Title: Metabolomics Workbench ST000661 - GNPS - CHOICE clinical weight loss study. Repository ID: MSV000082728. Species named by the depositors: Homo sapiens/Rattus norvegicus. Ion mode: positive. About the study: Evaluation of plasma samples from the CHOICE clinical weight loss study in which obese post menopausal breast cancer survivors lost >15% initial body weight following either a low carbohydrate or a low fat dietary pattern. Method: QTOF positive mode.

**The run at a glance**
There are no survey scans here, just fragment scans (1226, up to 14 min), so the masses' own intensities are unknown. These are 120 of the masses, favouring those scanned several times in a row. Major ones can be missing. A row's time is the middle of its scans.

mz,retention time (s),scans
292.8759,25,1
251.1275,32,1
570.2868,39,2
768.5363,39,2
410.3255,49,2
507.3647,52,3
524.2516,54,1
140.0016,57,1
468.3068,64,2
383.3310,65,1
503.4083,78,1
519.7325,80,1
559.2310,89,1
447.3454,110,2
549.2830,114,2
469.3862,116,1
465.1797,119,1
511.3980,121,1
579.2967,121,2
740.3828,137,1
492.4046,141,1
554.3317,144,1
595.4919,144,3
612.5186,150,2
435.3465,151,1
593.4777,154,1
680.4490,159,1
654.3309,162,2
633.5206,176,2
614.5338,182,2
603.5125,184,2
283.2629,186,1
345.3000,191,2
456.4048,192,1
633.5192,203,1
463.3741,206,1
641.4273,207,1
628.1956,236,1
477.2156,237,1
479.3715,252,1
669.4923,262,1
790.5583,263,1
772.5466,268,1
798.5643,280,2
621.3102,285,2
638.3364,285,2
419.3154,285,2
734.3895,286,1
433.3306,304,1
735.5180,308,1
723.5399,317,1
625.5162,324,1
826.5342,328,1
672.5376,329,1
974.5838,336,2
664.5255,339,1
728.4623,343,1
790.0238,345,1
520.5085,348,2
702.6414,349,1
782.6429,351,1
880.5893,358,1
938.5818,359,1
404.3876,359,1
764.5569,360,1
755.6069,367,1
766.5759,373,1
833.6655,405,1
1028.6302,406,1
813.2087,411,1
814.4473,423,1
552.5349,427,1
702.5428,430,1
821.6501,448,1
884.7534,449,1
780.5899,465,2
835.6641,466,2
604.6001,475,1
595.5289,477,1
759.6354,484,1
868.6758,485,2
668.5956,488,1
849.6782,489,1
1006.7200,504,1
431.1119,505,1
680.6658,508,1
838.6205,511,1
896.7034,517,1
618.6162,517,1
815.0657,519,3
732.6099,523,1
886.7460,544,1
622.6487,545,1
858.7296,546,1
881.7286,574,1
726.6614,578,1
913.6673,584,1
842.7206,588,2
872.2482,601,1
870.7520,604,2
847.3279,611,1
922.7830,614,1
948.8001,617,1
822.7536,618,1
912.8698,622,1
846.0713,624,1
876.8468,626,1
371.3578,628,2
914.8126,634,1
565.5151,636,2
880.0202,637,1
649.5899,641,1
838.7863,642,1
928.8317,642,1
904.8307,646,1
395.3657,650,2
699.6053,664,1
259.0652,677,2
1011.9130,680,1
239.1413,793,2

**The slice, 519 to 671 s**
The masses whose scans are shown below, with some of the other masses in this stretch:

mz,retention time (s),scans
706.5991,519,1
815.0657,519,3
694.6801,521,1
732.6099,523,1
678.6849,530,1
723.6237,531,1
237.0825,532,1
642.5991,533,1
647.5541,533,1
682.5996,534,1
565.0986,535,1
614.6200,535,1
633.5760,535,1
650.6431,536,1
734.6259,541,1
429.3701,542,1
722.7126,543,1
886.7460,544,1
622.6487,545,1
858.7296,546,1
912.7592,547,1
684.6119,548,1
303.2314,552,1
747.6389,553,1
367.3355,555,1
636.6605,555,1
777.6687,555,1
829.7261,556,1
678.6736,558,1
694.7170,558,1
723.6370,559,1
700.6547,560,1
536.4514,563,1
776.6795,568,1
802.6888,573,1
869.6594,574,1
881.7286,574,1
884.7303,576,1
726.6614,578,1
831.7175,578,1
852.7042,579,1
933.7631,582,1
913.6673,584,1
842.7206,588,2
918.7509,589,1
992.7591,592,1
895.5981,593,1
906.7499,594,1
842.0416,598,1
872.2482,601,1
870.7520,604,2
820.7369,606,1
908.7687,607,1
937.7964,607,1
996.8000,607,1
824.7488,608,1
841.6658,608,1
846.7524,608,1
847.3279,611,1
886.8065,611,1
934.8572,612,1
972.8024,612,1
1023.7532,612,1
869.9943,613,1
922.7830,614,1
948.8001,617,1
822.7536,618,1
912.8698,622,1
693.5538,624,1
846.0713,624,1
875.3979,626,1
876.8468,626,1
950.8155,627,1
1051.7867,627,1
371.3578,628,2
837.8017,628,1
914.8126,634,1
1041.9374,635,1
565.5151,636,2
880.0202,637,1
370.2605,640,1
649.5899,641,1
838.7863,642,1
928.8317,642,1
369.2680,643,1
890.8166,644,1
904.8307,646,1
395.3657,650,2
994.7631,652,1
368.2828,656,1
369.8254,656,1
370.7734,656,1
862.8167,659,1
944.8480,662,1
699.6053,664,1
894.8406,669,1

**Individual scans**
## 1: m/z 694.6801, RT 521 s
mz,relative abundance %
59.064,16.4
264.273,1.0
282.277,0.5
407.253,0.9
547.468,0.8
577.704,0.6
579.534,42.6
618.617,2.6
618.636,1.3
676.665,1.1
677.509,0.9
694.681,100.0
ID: Likely inorganic or metal-containing ion. Estimated probability 0.80.

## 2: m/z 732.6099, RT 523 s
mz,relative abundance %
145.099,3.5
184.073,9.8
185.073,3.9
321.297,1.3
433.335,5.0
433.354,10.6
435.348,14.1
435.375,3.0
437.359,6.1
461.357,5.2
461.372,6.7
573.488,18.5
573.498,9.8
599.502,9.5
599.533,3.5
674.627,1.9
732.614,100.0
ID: Formula only (level 4): ion C45H82NO6+; adduct uncertain.
Annotated peaks:
- 433.354 C24H49O6+
- 435.348 C27H47O4+
- 573.488 C37H65O4+
- 599.502 C39H67O4+
- 732.614 precursor

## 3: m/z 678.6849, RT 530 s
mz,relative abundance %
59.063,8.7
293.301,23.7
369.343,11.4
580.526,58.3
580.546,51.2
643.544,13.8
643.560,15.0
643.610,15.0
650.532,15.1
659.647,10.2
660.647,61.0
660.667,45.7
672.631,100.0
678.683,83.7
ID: Likely inorganic or metal-containing ion. A better scan would help confirm this. Estimated probability 0.78.

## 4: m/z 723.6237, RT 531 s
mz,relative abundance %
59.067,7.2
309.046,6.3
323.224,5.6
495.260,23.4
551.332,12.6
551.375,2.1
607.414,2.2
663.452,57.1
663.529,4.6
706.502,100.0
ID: Tentative composition C43H83N2O6+. This ion alone may not settle the call.

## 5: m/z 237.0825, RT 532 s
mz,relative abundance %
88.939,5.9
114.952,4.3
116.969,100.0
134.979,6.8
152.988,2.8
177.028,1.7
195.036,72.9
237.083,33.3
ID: Likely inorganic or metal-containing ion. Estimated probability 0.93.

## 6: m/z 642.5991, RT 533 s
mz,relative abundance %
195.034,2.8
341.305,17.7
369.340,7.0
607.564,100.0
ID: Tentative composition C39H80NO5+.
Annotated peaks:
- 341.305 C21H41O3+
- 607.564 C39H75O4+ (loss of H2O + NH3)

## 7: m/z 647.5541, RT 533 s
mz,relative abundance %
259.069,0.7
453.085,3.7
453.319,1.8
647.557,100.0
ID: Ion formula C39H76NaO5+; adduct and structure open. This ion alone may not settle the call.

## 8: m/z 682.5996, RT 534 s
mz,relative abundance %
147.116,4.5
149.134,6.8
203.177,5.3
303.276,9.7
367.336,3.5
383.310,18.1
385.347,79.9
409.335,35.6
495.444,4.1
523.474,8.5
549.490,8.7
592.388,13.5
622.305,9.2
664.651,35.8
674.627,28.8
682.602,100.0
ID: Tentative composition C41H80NO6+. A better scan would help confirm this.

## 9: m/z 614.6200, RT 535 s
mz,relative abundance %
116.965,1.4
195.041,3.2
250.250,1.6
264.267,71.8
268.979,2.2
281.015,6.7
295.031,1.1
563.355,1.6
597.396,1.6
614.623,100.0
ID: Tentative composition C42H80NO+. A better scan would help confirm this. Estimated probability 0.71.
Annotated peaks:
- 264.267 C18H34N+
- 614.623 precursor

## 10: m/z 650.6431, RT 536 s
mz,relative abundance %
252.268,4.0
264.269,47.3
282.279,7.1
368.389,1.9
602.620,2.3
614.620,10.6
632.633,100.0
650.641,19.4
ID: Fragments are those of a ceramide. Mass fits Cer 18:1;O2/24:0, C42H83NO3, as [M+H]+. Double-bond positions are not determined.
Annotated peaks:
- 252.268 C17H34N+
- 264.269 C18H34N+
- 282.279 C18H36NO+
- 632.633 C42H82NO2+ (loss of H2O)
- 650.641 precursor

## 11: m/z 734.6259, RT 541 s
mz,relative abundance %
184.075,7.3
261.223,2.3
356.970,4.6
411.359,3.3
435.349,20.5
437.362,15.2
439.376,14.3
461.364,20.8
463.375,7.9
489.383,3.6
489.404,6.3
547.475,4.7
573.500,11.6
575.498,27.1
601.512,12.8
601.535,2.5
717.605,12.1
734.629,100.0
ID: Ion formula C45H84NO6+; adduct and structure open. Estimated probability 0.98. Class: Glycerolipids.
Annotated peaks:
- 184.075 C12H10NO+
- 261.223 C18H29O+
- 435.349 C27H47O4+
- 437.362 C27H49O4+
- 461.364 C29H49O4+
- 489.383 C30H51NO4+•
- 547.475 C35H63O4+
- 601.535 C43H69O+
- 717.605 C45H81O6+ (loss of NH3)
- 734.629 precursor

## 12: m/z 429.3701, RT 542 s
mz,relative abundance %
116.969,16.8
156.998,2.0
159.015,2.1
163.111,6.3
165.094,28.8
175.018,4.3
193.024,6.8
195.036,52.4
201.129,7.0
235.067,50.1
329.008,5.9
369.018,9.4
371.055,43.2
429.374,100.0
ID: Ion formula C29H49O2+; adduct and structure open. A better scan would help confirm this. Much of the strong signal is not assigned to this ion.

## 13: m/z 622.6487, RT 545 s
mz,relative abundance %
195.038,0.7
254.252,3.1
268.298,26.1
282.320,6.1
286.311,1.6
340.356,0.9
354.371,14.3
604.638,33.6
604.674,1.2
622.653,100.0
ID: Ion formula C41H84NO2+; adduct and structure open. A better scan would help confirm this.

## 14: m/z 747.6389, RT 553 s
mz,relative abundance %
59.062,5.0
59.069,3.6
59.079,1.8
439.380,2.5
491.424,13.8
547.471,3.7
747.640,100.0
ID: Tentative composition C42H88N2O6P+. A better scan would help confirm this.

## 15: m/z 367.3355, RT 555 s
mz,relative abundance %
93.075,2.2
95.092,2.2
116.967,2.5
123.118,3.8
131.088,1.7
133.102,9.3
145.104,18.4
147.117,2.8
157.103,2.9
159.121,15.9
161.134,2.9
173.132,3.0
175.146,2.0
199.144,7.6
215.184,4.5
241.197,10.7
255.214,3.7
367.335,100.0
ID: Ion formula C27H43+; adduct and structure open.

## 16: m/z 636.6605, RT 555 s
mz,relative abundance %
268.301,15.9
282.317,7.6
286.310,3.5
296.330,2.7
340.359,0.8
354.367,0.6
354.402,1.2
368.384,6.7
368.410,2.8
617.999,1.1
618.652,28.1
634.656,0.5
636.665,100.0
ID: Tentatively N-[(2S,3R)-3-hydroxyoctadecan-2-yl]tetracosanamide, CCCCCCCCCCCCCCCCCCCCCCCC(=O)NC(C)C(O)CCCCCCCCCCCCCCC or a related isomer (C42H85NO2, [M+H]+). Estimated probability 0.51.
Annotated peaks:
- 268.301 C18H38N+
- 282.317 C19H40N+
- 286.310 C18H40NO+
- 296.330 C20H42N+
- 618.652 C42H84NO+ (loss of H2O)
- 636.665 precursor

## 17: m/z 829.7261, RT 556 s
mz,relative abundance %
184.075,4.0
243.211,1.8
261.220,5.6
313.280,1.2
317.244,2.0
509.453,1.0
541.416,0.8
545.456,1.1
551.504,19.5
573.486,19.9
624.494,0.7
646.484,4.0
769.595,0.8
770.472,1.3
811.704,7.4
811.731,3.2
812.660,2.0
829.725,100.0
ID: Likely formula C53H96O6 ([M+H]+, ion C53H97O6+). Estimated probability 0.92. Class: Glycerolipids. A better scan would help confirm this.
Annotated peaks:
- 243.211 C18H27+
- 545.456 C35H61O4+
- 551.504 C35H67O4+
- 573.486 C37H65O4+
- 829.725 precursor

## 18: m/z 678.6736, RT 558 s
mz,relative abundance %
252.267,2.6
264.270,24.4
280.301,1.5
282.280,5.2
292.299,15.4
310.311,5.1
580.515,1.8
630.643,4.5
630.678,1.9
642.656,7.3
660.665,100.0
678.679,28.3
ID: Tentatively the lipid Cer 44:1;O2 (C44H87NO3, [M+H]+). Estimated probability 0.66.
Annotated peaks:
- 264.270 C18H34N+
- 282.280 C18H36NO+
- 292.299 C20H38N+
- 310.311 C20H40NO+
- 642.656 C44H84NO+ (loss of 2 H2O)
- 660.665 C44H86NO2+ (loss of H2O)
- 678.679 precursor

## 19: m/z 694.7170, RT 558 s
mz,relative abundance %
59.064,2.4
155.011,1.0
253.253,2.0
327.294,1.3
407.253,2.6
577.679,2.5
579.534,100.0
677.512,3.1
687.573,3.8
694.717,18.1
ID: Likely inorganic or metal-containing ion. Estimated probability 0.80.

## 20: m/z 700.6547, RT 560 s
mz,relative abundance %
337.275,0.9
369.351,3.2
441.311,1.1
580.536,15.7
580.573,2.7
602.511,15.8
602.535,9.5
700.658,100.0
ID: Elutes with scan 18, and together they fit one molecule, C44H87NO3, as [M+H]+ there and [M+Na]+ here. The ion is then C44H87NNaO3+.

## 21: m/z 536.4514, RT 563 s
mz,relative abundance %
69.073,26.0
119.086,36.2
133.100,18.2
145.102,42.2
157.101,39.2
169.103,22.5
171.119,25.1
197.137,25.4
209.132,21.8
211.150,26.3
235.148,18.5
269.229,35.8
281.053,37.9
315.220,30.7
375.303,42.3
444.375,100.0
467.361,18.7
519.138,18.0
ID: Low-mass fragments fit 157.101 C12H13+, 133.100 C10H13+, 119.086 C9H11+. No confident formula. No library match.

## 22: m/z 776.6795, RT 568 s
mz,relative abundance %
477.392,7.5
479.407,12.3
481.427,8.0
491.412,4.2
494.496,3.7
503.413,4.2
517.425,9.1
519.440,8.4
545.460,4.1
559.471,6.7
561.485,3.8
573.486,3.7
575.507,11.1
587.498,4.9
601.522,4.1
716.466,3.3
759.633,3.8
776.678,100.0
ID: Ion formula C48H90NO6+; adduct and structure open. Estimated probability 0.99. Class: Glycerolipids.
Annotated peaks:
- 477.392 C30H53O4+
- 481.427 C30H57O4+
- 491.412 C31H55O4+
- 494.496 C32H64NO2+
- 517.425 C33H57O4+
- 519.440 C33H59O4+
- 545.460 C35H61O4+
- 559.471 C36H63O4+
- 561.485 C36H65O4+
- 573.486 C37H65O4+
- 575.507 C37H67O4+
- 601.522 C39H69O4+
- 776.678 precursor

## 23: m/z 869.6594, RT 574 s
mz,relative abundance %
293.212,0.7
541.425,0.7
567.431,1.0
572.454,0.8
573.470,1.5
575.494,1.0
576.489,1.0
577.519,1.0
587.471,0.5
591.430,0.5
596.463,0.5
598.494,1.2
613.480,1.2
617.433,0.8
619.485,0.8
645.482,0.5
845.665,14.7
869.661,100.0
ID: Tentative composition C55H90NaO6+.
Annotated peaks:
- 293.212 C18H29O3+
- 619.485 C43H64NaO+
- 869.661 precursor

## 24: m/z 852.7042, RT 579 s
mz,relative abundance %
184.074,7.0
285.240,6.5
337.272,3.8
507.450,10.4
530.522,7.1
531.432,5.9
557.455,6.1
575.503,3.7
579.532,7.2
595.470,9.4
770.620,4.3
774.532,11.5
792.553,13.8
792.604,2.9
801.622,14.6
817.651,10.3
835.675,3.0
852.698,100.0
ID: The ion is best explained as C54H94NO6+.
Annotated peaks:
- 337.272 C21H37O3+
- 531.432 C33H57NO4+•
- 557.455 C36H61O4+
- 575.503 C37H67O4+
- 579.532 C37H71O4+
- 595.470 C39H63O4+
- 770.620 C52H82O4+•
- 852.698 precursor

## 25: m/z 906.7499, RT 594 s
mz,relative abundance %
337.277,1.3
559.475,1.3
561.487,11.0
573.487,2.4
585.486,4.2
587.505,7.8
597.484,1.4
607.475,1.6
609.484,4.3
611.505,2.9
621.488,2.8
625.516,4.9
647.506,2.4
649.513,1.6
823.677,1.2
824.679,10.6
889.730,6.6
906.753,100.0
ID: Ion formula C58H100NO6+; adduct and structure open. Estimated probability 0.99. Class: Glycerolipids.
Annotated peaks:
- 337.277 C24H35N+•
- 561.487 C36H65O4+
- 573.487 C37H65O4+
- 585.486 C38H65O4+
- 587.505 C38H67O4+
- 607.475 C40H63O4+
- 611.505 C40H67O4+
- 621.488 C41H65O4+
- 625.516 C41H69O4+
- 647.506 C43H67O4+
- 824.679 C52H90NO6+ (loss of C6H10)
- 889.730 C58H97O6+ (loss of NH3)
- 906.753 precursor

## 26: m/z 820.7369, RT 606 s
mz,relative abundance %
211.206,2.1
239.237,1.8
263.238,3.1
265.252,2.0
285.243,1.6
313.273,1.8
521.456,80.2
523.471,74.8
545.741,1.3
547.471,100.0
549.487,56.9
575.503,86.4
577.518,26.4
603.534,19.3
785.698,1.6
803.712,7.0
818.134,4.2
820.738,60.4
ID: [M+NH4]+ of TG 48:2, C51H94O6 (rule-based lipid annotation). Only the total of carbons and double bonds is known.
Annotated peaks:
- 521.456 C33H61O4+
- 523.471 C33H63O4+
- 547.471 C35H63O4+
- 549.487 C35H65O4+
- 575.503 C37H67O4+
- 577.518 C37H69O4+
- 603.534 C39H71O4+
- 803.712 C51H95O6+ (loss of NH3)
- 820.738 precursor

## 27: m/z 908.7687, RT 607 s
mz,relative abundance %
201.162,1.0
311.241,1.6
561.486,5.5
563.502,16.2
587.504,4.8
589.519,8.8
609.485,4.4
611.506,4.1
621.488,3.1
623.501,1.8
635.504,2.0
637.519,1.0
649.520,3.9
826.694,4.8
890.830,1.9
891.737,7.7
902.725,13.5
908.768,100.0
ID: Ion formula C58H102NO6+; adduct and structure open. Estimated probability 0.98.
Annotated peaks:
- 561.486 C36H65O4+
- 563.502 C36H67O4+
- 587.504 C38H67O4+
- 589.519 C38H69O4+
- 609.485 C40H65O4+
- 611.506 C40H67O4+
- 621.488 C41H65O4+
- 623.501 C41H67O4+
- 635.504 C42H67O4+
- 637.519 C42H69O4+
- 649.520 C43H69O4+
- 826.694 C52H92NO6+ (loss of C6H10)
- 908.768 precursor

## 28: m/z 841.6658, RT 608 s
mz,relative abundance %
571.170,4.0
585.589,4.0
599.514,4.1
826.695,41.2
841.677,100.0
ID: Comes out with scan 26, and the two masses fit one molecule, C51H94O6, as [M+NH4]+ there and [M+K]+ here. The ion is then C51H94KO6+.

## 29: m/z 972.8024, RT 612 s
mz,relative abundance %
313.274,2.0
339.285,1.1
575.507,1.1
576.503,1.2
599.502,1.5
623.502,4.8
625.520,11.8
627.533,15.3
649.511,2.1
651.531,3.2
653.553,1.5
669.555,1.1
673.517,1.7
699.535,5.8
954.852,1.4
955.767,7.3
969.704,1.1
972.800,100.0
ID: Ion formula C63H106NO6+; adduct and structure open. Estimated probability 0.99. Class: Glycerolipids.
Annotated peaks:
- 313.274 C19H37O3+
- 599.502 C39H67O4+
- 623.502 C41H67O4+
- 625.520 C41H69O4+
- 627.533 C41H71O4+
- 653.553 C43H73O4+
- 673.517 C45H69O4+
- 699.535 C47H71O4+
- 972.800 precursor

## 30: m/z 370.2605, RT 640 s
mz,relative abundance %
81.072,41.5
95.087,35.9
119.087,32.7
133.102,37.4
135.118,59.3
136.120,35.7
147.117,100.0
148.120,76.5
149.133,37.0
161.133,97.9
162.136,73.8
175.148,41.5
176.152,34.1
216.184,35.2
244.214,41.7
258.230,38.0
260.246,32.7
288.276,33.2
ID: Low-mass fragments fit 161.133 C12H17+, 149.133 C11H17+, 147.117 C11H15+, 135.118 C10H15+. No confident formula. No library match.

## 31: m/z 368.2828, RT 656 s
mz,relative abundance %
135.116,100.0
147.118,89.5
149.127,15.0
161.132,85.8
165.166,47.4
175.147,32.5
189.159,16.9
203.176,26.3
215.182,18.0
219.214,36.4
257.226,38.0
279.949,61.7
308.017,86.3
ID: Low-mass fragments fit 161.132 C12H17+, 147.118 C11H15+. No confident formula. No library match.

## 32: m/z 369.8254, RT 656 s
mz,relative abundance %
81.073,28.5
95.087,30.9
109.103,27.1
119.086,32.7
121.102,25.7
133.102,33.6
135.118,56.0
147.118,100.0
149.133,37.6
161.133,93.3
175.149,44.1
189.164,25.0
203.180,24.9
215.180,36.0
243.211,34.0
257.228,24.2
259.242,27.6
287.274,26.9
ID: Low-mass fragments fit 161.133 C12H17+, 149.133 C11H17+, 147.118 C11H15+, 135.118 C10H15+, 133.102 C10H13+, 121.102 C9H13+, 119.086 C9H11+. No confident formula. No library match.

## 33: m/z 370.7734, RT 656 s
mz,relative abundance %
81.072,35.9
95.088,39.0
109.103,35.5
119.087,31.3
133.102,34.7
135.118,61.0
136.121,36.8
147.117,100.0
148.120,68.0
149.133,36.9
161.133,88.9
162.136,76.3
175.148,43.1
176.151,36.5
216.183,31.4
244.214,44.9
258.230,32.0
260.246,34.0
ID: Low-mass fragments fit 161.133 C12H17+, 149.133 C11H17+, 147.117 C11H15+, 135.118 C10H15+, 133.102 C10H13+. No confident formula. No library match.

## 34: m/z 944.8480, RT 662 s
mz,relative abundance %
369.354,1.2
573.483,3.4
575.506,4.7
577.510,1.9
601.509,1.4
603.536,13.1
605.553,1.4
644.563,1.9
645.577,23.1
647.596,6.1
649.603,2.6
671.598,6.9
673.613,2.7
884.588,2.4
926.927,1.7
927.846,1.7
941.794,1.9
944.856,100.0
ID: Tentative composition C60H112NO6+. The selected precursor is its M+2 isotope peak. Estimated probability 0.87.

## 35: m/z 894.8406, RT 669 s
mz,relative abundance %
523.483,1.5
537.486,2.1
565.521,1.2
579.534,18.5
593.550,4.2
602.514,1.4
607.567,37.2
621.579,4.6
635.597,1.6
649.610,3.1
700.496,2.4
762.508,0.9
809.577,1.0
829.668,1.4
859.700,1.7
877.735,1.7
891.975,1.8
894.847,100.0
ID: Likely formula C56H108O6 ([M+NH4]+, ion C56H112NO6+). Estimated probability 0.97. Class: Glycerolipids.
Annotated peaks:
- 537.486 C34H65O4+
- 579.534 C37H71O4+
- 593.550 C38H73O4+
- 607.567 C39H75O4+
- 635.597 C41H79O4+
- 649.610 C42H81O4+
- 894.847 precursor

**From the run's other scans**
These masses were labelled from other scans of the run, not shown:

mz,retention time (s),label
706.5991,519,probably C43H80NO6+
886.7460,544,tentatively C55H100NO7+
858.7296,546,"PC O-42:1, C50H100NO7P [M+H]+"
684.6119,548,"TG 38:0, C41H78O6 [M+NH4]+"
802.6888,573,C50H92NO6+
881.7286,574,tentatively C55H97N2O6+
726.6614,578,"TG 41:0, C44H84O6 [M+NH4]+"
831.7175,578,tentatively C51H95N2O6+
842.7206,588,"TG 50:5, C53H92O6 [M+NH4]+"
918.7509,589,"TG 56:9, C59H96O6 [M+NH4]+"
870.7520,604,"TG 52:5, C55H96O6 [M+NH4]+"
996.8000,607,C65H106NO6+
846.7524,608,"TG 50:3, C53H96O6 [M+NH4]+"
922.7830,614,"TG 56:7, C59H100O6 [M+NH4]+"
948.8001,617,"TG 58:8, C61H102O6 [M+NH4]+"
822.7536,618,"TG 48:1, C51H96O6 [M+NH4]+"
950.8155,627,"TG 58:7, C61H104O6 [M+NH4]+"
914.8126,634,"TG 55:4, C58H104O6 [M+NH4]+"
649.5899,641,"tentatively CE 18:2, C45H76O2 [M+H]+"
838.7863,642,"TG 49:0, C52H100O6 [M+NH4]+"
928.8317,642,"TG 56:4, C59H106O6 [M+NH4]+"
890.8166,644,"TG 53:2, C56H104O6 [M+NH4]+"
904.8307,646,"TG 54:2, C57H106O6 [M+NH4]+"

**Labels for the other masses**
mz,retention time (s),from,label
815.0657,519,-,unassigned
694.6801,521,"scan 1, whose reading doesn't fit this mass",unassigned
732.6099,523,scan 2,C45H82NO6+
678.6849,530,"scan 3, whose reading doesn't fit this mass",unassigned
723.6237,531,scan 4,tentatively C43H83N2O6+
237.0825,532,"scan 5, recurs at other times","probably an inorganic or metal-containing ion (perhaps background, or a peak's tail)"
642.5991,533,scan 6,tentatively C39H80NO5+
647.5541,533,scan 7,probably C39H76NaO5+
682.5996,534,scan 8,tentatively C41H80NO6+
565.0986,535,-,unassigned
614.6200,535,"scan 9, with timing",probably [M+H-2H2O]+ of the molecule that gives 650.6431 (Cer 18:1;O2/24:0)
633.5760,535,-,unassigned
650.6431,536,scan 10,"Cer 18:1;O2/24:0, C42H83NO3 [M+H]+"
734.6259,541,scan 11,C45H84NO6+
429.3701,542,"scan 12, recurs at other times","probably C29H49O2+ (the spectrum may be mixed) (perhaps background, or a peak's tail)"
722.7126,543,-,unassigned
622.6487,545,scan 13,probably C41H84NO2+
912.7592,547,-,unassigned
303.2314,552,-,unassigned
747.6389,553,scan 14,tentatively C42H88N2O6P+
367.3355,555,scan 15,probably C27H43+
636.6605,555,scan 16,"tentatively N-[(2S,3R)-3-hydroxyoctadecan-2-yl]tetracosanamide or an isomer, C42H85NO2 [M+H]+"
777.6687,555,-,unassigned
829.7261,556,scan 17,probably C53H96O6 [M+H]+
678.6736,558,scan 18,"tentatively Cer 44:1;O2, C44H87NO3 [M+H]+"
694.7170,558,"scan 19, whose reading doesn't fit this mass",unassigned
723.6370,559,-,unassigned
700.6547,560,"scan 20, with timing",probably [M+Na]+ of the molecule that gives 678.6736 (tentatively Cer 44:1;O2)
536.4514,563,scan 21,unassigned
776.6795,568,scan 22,C48H90NO6+
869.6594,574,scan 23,tentatively C55H90NaO6+
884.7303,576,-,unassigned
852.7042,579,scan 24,C54H94NO6+
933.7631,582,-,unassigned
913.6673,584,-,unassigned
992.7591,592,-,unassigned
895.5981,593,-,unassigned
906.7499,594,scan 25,C58H100NO6+
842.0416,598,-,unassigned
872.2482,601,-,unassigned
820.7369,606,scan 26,"TG 48:2, C51H94O6 [M+NH4]+"
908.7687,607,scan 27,C58H102NO6+
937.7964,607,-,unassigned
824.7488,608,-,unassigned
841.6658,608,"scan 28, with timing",probably [M+K]+ of the molecule that gives 820.7369 (TG 48:2)
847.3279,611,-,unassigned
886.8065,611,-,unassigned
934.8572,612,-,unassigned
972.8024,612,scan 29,C63H106NO6+
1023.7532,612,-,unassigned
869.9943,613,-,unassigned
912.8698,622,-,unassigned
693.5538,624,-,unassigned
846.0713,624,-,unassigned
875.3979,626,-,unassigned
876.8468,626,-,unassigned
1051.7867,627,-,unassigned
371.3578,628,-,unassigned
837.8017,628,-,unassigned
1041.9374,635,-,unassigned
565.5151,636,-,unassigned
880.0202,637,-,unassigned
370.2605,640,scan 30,unassigned
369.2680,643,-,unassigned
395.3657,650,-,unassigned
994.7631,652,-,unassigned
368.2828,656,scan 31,unassigned
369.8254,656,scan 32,unassigned
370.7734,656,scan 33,unassigned
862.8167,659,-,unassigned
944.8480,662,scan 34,perhaps an isotope peak of C60H112NO6+
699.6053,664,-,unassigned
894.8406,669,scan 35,probably C56H108O6 [M+NH4]+

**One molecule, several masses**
- At 536 s, 2 masses probably come from one molecule, Cer 18:1;O2/24:0 (C42H83NO3): 650.6431 [M+H]+ and 614.6200 [M+H-2H2O]+.
- At 558 s, 2 masses probably come from one molecule, tentatively Cer 44:1;O2 (C44H87NO3): 678.6736 [M+H]+ and 700.6547 [M+Na]+.
- At 606 s, 2 masses probably come from one molecule, TG 48:2 (C51H94O6): 820.7369 [M+NH4]+ and 841.6658 [M+K]+.